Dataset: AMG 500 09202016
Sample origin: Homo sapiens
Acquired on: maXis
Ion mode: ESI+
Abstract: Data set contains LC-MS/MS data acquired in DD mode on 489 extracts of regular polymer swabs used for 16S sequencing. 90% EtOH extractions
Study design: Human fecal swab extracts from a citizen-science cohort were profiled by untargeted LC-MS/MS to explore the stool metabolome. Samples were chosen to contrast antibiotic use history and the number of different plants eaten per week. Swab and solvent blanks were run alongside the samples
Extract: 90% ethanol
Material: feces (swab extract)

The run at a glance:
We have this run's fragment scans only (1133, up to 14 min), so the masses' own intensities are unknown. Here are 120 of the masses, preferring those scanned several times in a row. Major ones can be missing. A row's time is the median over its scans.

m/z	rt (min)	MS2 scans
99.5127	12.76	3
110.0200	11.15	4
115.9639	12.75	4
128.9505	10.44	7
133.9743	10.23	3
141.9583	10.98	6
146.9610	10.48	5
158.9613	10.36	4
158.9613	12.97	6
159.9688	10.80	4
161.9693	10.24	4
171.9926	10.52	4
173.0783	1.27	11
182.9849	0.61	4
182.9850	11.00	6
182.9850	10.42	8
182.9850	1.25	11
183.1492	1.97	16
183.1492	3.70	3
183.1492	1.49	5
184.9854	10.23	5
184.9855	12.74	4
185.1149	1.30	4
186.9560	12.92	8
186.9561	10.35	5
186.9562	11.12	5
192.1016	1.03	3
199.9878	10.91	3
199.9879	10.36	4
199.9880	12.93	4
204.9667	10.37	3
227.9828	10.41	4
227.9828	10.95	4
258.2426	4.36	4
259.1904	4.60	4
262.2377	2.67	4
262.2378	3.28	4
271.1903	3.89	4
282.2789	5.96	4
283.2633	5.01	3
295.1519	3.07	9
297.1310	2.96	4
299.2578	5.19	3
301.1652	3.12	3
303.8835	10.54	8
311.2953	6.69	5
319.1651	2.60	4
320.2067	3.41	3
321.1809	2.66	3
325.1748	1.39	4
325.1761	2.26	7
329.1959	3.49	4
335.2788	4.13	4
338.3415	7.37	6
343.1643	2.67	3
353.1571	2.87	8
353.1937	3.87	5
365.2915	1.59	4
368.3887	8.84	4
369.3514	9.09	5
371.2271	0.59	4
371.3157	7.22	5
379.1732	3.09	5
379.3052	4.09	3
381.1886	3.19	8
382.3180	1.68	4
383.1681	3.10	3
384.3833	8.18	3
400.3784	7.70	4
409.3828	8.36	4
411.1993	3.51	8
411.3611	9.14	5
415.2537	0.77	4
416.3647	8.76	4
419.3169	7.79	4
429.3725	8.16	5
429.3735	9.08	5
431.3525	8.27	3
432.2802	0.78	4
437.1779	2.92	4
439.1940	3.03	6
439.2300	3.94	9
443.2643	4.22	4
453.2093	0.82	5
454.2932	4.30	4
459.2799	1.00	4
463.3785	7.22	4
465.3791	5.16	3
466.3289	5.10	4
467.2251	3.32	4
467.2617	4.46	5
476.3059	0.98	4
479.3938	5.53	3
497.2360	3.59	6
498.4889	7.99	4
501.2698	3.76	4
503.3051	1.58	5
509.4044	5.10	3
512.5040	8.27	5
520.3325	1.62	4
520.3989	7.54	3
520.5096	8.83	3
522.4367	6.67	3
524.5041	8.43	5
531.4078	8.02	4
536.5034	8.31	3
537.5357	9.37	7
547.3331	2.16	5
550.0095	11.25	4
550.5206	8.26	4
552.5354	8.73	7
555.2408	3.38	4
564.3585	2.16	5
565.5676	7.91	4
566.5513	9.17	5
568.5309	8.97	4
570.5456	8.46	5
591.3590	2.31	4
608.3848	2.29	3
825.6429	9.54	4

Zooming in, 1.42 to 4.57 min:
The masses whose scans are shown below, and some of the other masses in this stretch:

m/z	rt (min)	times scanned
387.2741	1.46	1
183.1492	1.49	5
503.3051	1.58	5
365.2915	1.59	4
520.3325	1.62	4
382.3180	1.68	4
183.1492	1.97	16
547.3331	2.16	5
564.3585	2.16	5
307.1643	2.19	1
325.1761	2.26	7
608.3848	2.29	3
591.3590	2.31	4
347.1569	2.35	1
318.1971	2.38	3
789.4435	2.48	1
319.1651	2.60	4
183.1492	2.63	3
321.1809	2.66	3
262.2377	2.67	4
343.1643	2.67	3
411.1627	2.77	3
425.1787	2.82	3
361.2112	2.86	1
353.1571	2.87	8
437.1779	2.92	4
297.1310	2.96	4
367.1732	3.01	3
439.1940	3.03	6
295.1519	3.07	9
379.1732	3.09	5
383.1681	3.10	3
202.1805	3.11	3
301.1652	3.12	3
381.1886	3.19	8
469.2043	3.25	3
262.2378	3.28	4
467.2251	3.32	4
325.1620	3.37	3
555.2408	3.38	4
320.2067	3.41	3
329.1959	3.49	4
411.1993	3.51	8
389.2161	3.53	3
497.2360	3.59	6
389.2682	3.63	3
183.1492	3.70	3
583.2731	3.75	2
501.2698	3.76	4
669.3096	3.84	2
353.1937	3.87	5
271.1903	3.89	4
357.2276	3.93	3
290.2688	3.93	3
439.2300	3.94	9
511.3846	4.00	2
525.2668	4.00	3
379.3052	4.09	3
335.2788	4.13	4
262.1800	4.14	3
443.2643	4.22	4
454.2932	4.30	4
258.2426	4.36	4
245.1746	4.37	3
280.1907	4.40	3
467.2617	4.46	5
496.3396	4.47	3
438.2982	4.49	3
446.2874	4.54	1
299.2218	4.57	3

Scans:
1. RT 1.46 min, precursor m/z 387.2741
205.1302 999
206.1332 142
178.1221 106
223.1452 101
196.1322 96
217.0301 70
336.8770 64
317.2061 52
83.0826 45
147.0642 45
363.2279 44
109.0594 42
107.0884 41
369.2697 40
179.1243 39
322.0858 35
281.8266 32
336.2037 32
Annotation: Best ion formula, uncertain: C20H36N4NaO2+. A better scan would help confirm this. (p = 0.74).
Peak formulas, by exact mass: 147.0642: C5H8N4Na+ | 178.1221: C11H16NO+ | 196.1322: C11H18NO2+ | 205.1302: C10H18N2NaO+

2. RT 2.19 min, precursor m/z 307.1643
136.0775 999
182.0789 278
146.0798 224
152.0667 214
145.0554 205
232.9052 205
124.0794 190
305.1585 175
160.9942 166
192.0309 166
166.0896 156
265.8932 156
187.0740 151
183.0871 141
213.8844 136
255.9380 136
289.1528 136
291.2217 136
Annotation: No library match. No confident formula. Mass differences fit H2O to 289.1528.

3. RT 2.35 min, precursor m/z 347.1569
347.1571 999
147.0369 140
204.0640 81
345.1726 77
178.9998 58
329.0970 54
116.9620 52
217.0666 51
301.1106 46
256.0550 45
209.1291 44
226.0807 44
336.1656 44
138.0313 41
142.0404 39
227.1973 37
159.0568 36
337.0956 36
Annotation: Best ion formula, uncertain: C16H24N2NaO5+. This ion alone may not settle the call.

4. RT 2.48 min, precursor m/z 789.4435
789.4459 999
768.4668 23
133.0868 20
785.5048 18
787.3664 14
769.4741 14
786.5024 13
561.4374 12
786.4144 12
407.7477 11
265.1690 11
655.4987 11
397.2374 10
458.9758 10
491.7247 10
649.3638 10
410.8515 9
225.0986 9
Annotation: Best ion formula, uncertain: C34H70NaO18+. This ion alone may not settle the call.

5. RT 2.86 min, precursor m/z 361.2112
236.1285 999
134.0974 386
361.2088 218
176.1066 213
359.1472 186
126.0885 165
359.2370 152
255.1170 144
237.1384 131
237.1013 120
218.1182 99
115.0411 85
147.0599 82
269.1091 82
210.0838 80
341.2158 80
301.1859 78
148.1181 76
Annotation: Best ion formula, uncertain: C20H29N2O4+.

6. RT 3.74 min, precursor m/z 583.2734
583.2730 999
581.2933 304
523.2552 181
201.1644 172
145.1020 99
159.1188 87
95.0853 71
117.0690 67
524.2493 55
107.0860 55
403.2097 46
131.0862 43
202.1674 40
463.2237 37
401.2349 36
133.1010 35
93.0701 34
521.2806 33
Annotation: Best ion formula, uncertain: C27H44NaO12+. A better scan would help confirm this. (p = 0.83).
Peak formulas, by exact mass: 93.0701: C7H9+ | 95.0853: C7H11+ | 107.0860: C8H11+ | 117.0690: C9H9+ | 131.0862: C10H11+ | 133.1010: C10H13+ | 145.1020: C11H13+ | 201.1644: C15H21+ | 401.2349: C17H37O10+ | 403.2097: C21H32NaO6+ | 523.2552: C27H39O10+ | 583.2730: C27H44NaO12+ (precursor)

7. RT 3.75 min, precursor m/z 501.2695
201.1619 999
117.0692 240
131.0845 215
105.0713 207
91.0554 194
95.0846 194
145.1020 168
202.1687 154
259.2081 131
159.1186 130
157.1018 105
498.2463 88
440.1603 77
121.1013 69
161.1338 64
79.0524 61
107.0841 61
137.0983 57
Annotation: Best ion formula, uncertain: C25H41O10+. A better scan would help confirm this.

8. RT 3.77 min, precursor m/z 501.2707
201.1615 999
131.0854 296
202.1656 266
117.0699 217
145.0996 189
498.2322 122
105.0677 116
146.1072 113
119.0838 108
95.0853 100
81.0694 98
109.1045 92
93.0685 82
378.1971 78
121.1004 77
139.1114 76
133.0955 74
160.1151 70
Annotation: Best ion formula, uncertain: C25H41O10+. A better scan would help confirm this. Some main peaks are unassigned, so the spectrum may be mixed.

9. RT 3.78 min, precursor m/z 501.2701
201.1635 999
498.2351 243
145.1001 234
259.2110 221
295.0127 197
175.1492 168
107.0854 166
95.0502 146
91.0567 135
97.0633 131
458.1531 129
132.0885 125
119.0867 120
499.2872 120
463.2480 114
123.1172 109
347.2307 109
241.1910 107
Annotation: Best ion formula, uncertain: C25H41O10+.

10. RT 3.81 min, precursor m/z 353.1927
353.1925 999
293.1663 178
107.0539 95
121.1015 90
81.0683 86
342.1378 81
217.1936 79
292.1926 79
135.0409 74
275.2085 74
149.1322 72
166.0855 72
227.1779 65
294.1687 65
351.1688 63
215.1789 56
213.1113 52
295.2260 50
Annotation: Best ion formula, uncertain: C17H30NaO6+. A better scan would help confirm this.

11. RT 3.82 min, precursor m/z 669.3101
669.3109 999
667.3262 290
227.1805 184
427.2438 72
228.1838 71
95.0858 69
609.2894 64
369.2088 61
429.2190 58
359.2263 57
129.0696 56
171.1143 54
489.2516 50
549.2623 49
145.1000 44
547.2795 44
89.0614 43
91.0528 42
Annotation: Best ion formula, uncertain: C31H50NaO14+. A better scan would help confirm this. (p = 0.70).
Peak formulas, by exact mass: 95.0858: C7H11+ | 129.0696: C10H9+ | 145.1000: C11H13+ | 227.1805: C17H23+ | 369.2088: C16H33O9+ | 427.2438: C24H36NaO5+ | 489.2516: C20H41O13+ | 549.2623: C27H42NaO10+ | 669.3109: C31H50NaO14+ (precursor)

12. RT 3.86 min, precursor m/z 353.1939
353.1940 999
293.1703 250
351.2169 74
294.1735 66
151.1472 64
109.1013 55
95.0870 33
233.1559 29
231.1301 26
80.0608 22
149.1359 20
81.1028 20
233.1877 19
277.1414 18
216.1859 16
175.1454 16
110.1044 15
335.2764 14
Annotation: Best ion formula, uncertain: C17H30NaO6+. A better scan would help confirm this. (p = 0.84).
Peak formulas, by exact mass: 109.1013: C8H13+ | 151.1472: C11H19+ | 233.1877: C14H26NaO+ | 293.1703: C15H26NaO4+ loss of C2H4O2 | 353.1940: C17H30NaO6+ (precursor)

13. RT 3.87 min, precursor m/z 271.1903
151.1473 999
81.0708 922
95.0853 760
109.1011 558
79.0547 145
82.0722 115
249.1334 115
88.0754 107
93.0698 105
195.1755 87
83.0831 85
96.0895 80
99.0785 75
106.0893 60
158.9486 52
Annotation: Best ion formula, uncertain: C15H27O4+. A better scan would help confirm this. (p = 0.79).
Peak formulas, by exact mass: 79.0547: C6H7+ | 93.0698: C7H9+ | 95.0853: C7H11+ | 109.1011: C8H13+ | 151.1473: C11H19+

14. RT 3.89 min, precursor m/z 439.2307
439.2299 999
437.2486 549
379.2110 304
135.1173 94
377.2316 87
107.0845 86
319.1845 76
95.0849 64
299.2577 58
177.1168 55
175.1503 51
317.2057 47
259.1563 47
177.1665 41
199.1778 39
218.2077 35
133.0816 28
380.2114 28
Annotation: Best ion formula, uncertain: C21H36NaO8+. A better scan would help confirm this. (p = 0.78).
Peak formulas, by exact mass: 95.0849: C7H11+ | 107.0845: C8H11+ | 135.1173: C10H15+ | 299.2577: C18H35O3+ | 377.2316: C20H34NaO5+ loss of CH2O3 | 379.2110: C21H31O6+ | 439.2299: C21H36NaO8+ (precursor)

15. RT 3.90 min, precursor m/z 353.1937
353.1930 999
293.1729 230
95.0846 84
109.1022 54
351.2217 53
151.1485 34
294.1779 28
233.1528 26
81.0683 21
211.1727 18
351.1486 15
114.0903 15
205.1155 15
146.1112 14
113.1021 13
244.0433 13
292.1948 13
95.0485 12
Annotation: Best ion formula, uncertain: C17H30NaO6+. (p = 0.85).
Peak formulas, by exact mass: 95.0485: C6H7O+ | 95.0846: C7H11+ | 151.1485: C11H19+ | 233.1528: C15H21O2+ | 293.1729: C15H26NaO4+ loss of C2H4O2 | 353.1930: C17H30NaO6+ (precursor)

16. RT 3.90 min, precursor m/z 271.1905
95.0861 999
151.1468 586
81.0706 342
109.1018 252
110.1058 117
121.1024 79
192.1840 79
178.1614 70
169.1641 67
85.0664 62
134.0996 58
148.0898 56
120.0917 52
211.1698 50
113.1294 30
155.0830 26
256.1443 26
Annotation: Ion C15H27O4+, likely [M+H]+ of C15H26O4; structure open. (p = 0.86).
Peak formulas, by exact mass: 81.0706: C6H9+ | 95.0861: C7H11+ | 109.1018: C8H13+ | 151.1468: C11H19+ | 211.1698: C13H23O2+ loss of C2H4O2

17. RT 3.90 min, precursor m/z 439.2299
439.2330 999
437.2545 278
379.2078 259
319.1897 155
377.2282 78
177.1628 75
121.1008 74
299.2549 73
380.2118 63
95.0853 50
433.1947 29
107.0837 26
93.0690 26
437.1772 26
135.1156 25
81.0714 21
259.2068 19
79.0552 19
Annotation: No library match. No confident formula. Mass differences fit C2H4O2 to 379.2078. Fragments with one fitting formula: 121.1008 C9H13+, 95.0853 C7H11+, 93.0690 C7H9+, 79.0552 C6H7+.

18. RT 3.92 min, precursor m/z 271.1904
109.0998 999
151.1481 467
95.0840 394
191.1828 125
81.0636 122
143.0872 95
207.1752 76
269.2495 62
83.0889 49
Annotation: Composition C15H27O4+; not identified further. A better scan would help confirm this.

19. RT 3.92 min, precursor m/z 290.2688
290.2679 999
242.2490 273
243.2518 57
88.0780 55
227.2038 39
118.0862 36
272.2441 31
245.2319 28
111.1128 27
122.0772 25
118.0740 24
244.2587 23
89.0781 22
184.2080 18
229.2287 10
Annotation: Composition C16H36NO3+; not identified further. A better scan would help confirm this. (p = 0.95).
Peak formulas, by exact mass: 118.0862: C5H12NO2+ | 242.2490: C15H32NO+ loss of CH4O2 | 290.2679: C16H36NO3+ (precursor)

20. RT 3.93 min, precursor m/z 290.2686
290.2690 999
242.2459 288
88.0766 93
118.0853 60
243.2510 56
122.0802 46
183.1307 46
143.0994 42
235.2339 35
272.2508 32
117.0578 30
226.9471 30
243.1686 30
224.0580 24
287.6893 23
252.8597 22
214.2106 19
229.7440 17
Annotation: Composition C16H36NO3+; not identified further. A better scan would help confirm this. (p = 0.95).
Peak formulas, by exact mass: 88.0766: C4H10NO+ | 118.0853: C5H12NO2+ | 122.0802: C4H12NO3+ | 242.2459: C15H32NO+ loss of CH4O2 | 290.2690: C16H36NO3+ (precursor)

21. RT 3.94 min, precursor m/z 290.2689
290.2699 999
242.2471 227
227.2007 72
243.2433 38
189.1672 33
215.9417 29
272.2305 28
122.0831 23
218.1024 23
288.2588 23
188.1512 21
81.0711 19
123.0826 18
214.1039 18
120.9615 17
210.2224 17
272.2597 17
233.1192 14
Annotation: Best ion formula, uncertain: C16H36NO3+. (p = 0.79).
Peak formulas, by exact mass: 210.2224: C14H28N+ | 227.2007: C14H27O2+ | 242.2471: C15H32NO+ loss of CH4O2 | 272.2597: C16H34NO2+ loss of H2O | 290.2699: C16H36NO3+ (precursor)

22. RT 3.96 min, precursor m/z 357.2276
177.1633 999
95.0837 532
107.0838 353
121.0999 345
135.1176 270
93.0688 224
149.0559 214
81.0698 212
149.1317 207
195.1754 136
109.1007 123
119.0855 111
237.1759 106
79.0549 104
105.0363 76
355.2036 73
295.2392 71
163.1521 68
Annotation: Ion C19H33O6+, likely [M+H]+ of C19H32O6; structure open. A better scan would help confirm this. (p = 0.92).
Peak formulas, by exact mass: 79.0549: C6H7+ | 81.0698: C6H9+ | 93.0688: C7H9+ | 109.1007: C8H13+ | 119.0855: C9H11+ | 121.0999: C9H13+ | 135.1176: C10H15+ | 149.1317: C11H17+ | 177.1633: C13H21+

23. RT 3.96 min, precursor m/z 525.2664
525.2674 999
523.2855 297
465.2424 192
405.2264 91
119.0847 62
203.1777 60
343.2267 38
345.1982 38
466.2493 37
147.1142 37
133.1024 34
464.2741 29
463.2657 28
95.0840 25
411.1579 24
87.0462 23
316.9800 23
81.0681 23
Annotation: Best ion formula, uncertain: C25H42NaO10+. A better scan would help confirm this. (p = 0.73).
Peak formulas, by exact mass: 119.0847: C9H11+ | 343.2267: C22H31O3+ | 463.2657: C24H40NaO7+ loss of CH2O3 | 465.2424: C23H38NaO8+ loss of C2H4O2 | 525.2674: C25H42NaO10+ (precursor)

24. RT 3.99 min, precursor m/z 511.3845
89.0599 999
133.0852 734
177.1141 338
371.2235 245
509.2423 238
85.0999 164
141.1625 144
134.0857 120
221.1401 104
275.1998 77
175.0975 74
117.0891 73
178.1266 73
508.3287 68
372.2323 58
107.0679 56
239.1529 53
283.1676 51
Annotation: Tentatively CCCCCCCCCCOCCOCCOCCOCCOCCOCCOCCOCCO or a related isomer (C26H54O9, [M+H]+). (p = 0.54). Class: Organooxygen compounds. A better scan would help confirm this.
Peak formulas, by exact mass: 89.0599: C4H9O2+ | 133.0852: C6H13O3+ | 141.1625: C10H21+ | 275.1998: C18H27O2+

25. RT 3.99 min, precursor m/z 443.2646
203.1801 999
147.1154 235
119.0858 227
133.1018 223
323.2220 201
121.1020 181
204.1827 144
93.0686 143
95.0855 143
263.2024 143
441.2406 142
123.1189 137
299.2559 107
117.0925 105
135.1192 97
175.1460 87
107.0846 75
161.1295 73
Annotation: Ion C23H39O8+, likely [M+H]+ of C23H38O8; structure open. (p = 0.89).
Peak formulas, by exact mass: 93.0686: C7H9+ | 95.0855: C7H11+ | 107.0846: C8H11+ | 119.0858: C9H11+ | 121.1020: C9H13+ | 133.1018: C10H13+ | 203.1801: C15H23+ | 299.2559: C18H35O3+ | 323.2220: C19H31O4+

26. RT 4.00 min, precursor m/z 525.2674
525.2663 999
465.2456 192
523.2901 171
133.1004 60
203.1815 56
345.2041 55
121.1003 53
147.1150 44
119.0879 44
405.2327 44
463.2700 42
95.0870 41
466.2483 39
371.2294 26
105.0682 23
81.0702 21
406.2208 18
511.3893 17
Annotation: Best ion formula, uncertain: C25H42NaO10+. A better scan would help confirm this.

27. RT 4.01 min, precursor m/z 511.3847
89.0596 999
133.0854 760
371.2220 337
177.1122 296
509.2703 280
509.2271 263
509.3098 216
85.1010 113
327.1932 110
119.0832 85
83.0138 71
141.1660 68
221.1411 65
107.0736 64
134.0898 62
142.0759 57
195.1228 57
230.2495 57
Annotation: Tentatively CCCCCCCCCCOCCOCCOCCOCCOCCOCCOCCOCCO or a related isomer (C26H54O9, [M+H]+). (p = 0.52). Class: Organooxygen compounds. A better scan would help confirm this.
Peak formulas, by exact mass: 85.1010: C6H13+ | 89.0596: C4H9O2+ | 133.0854: C6H13O3+ | 177.1122: C8H17O4+ | 195.1228: C8H19O5+

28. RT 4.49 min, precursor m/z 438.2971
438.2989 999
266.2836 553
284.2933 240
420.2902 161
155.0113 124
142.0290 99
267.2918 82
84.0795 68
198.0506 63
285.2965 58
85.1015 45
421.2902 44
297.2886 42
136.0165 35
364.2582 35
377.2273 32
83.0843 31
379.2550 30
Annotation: Tentatively the lipid LPE O-16:1 (C21H44NO6P, [M+H]+). (p = 0.56).
Peak formulas, by exact mass: 85.1015: C6H13+ | 136.0165: C3H7NO3P+ | 266.2836: C18H36N+ | 284.2933: C18H38NO+ | 364.2582: C18H39NO4P+ loss of C3H6O2 | 438.2989: C21H45NO6P+ (precursor)

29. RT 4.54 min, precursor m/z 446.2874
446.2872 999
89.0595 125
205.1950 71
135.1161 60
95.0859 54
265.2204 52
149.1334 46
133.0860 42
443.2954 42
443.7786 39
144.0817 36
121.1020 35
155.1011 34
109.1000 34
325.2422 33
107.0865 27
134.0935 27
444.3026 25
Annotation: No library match. No confident formula. Fragments with one fitting formula: 135.1161 C10H15+, 133.0860 C6H13O3+, 121.1020 C9H13+, 95.0859 C7H11+, 89.0595 C4H9O2+.

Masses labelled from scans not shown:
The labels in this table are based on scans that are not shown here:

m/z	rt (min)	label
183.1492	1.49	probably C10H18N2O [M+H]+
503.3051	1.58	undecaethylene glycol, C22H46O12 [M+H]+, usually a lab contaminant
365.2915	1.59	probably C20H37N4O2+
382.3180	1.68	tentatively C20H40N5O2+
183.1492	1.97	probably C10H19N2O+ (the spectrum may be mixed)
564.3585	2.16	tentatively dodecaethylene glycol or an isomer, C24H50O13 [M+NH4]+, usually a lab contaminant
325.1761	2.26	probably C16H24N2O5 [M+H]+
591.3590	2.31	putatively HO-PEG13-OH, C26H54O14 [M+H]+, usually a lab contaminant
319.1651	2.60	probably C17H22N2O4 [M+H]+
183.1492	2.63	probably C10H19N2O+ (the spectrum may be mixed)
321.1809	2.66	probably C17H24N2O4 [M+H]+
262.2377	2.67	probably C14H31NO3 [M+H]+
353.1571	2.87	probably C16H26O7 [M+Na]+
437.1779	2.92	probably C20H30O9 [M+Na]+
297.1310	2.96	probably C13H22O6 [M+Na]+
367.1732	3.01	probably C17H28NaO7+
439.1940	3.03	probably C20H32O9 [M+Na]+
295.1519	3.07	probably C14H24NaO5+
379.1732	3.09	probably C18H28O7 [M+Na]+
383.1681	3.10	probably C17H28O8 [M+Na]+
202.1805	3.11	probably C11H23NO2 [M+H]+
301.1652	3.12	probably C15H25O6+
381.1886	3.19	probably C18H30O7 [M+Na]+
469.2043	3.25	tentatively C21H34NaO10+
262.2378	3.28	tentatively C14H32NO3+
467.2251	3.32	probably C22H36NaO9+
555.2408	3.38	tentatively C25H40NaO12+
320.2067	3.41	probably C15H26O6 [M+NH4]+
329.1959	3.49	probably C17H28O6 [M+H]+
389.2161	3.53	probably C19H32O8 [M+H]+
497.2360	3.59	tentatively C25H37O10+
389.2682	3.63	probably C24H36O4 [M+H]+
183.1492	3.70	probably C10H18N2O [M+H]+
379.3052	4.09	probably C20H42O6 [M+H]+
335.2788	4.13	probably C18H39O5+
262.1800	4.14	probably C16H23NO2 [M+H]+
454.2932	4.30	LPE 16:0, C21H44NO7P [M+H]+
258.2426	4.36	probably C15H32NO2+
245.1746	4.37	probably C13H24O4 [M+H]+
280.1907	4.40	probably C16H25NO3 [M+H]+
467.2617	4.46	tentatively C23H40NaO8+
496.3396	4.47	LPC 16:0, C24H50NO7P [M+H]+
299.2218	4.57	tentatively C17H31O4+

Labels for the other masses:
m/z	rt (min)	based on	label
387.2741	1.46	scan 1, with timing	probably [2M+Na]+ of the molecule that gives 183.1492 (C10H18N2O)
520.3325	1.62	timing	probably [M+NH4]+ of the molecule that gives 503.3051 (undecaethylene glycol), usually a lab contaminant
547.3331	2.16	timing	probably [M+H]+ of the molecule that gives 564.3585 (tentatively dodecaethylene glycol or an isomer), usually a lab contaminant
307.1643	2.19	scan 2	no label
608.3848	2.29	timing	probably [M+NH4]+ of the molecule that gives 591.3590 (putatively HO-PEG13-OH), usually a lab contaminant
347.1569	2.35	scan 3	tentatively C16H24N2NaO5+
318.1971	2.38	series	likely an ethoxylated polymer, one of a series 44.026 Da apart in neutral mass
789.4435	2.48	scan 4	tentatively C34H70NaO18+
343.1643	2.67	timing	probably [M+Na]+ of the molecule that gives 321.1809 (C17H24N2O4)
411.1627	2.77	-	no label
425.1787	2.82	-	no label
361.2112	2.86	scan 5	tentatively C20H29N2O4+
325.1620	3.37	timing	probably [M+Na]+ of the molecule that gives 320.2067 (C15H26O6)
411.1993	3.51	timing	probably [M+Na]+ of the molecule that gives 389.2161 (C19H32O8)
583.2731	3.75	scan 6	tentatively C27H44NaO12+
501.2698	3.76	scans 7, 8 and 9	tentatively C25H41O10+
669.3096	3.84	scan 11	tentatively C31H50NaO14+
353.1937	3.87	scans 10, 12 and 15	tentatively C17H30NaO6+
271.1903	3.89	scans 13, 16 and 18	probably C15H26O4 [M+H]+
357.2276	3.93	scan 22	probably C19H32O6 [M+H]+
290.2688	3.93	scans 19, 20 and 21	probably C16H36NO3+
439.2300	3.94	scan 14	tentatively C21H36NaO8+
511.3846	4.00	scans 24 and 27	tentatively CCCCCCCCCCOCCOCCOCCOCCOCCOCCOCCOCCO or an isomer, C26H54O9 [M+H]+, usually a lab contaminant
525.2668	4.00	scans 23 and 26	tentatively C25H42NaO10+
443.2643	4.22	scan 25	probably C23H38O8 [M+H]+
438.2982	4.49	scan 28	tentatively LPE O-16:1, C21H44NO6P [M+H]+
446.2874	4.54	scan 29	no label

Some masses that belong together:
- At 1.49 min, 2 masses probably come from one molecule, C10H18N2O: 183.1492 [M+H]+ and 387.2741 [2M+Na]+.
- At 1.58 min, 2 masses probably come from one molecule, undecaethylene glycol (C22H46O12), usually a lab contaminant: 503.3051 [M+H]+ and 520.3325 [M+NH4]+.
- At 2.16 min, 2 masses probably come from one molecule, tentatively dodecaethylene glycol or an isomer (C24H50O13), usually a lab contaminant: 564.3585 [M+NH4]+ and 547.3331 [M+H]+.
- At 2.31 min, 2 masses probably come from one molecule, putatively HO-PEG13-OH (C26H54O14), usually a lab contaminant: 591.3590 [M+H]+ and 608.3848 [M+NH4]+.
- At 2.66 min, 2 masses probably come from one molecule, C17H24N2O4: 321.1809 [M+H]+ and 343.1643 [M+Na]+.
- At 3.41 min, 2 masses probably come from one molecule, C15H26O6: 320.2067 [M+NH4]+ and 325.1620 [M+Na]+.
- At 3.53 min, 2 masses probably come from one molecule, C19H32O8: 389.2161 [M+H]+ and 411.1993 [M+Na]+.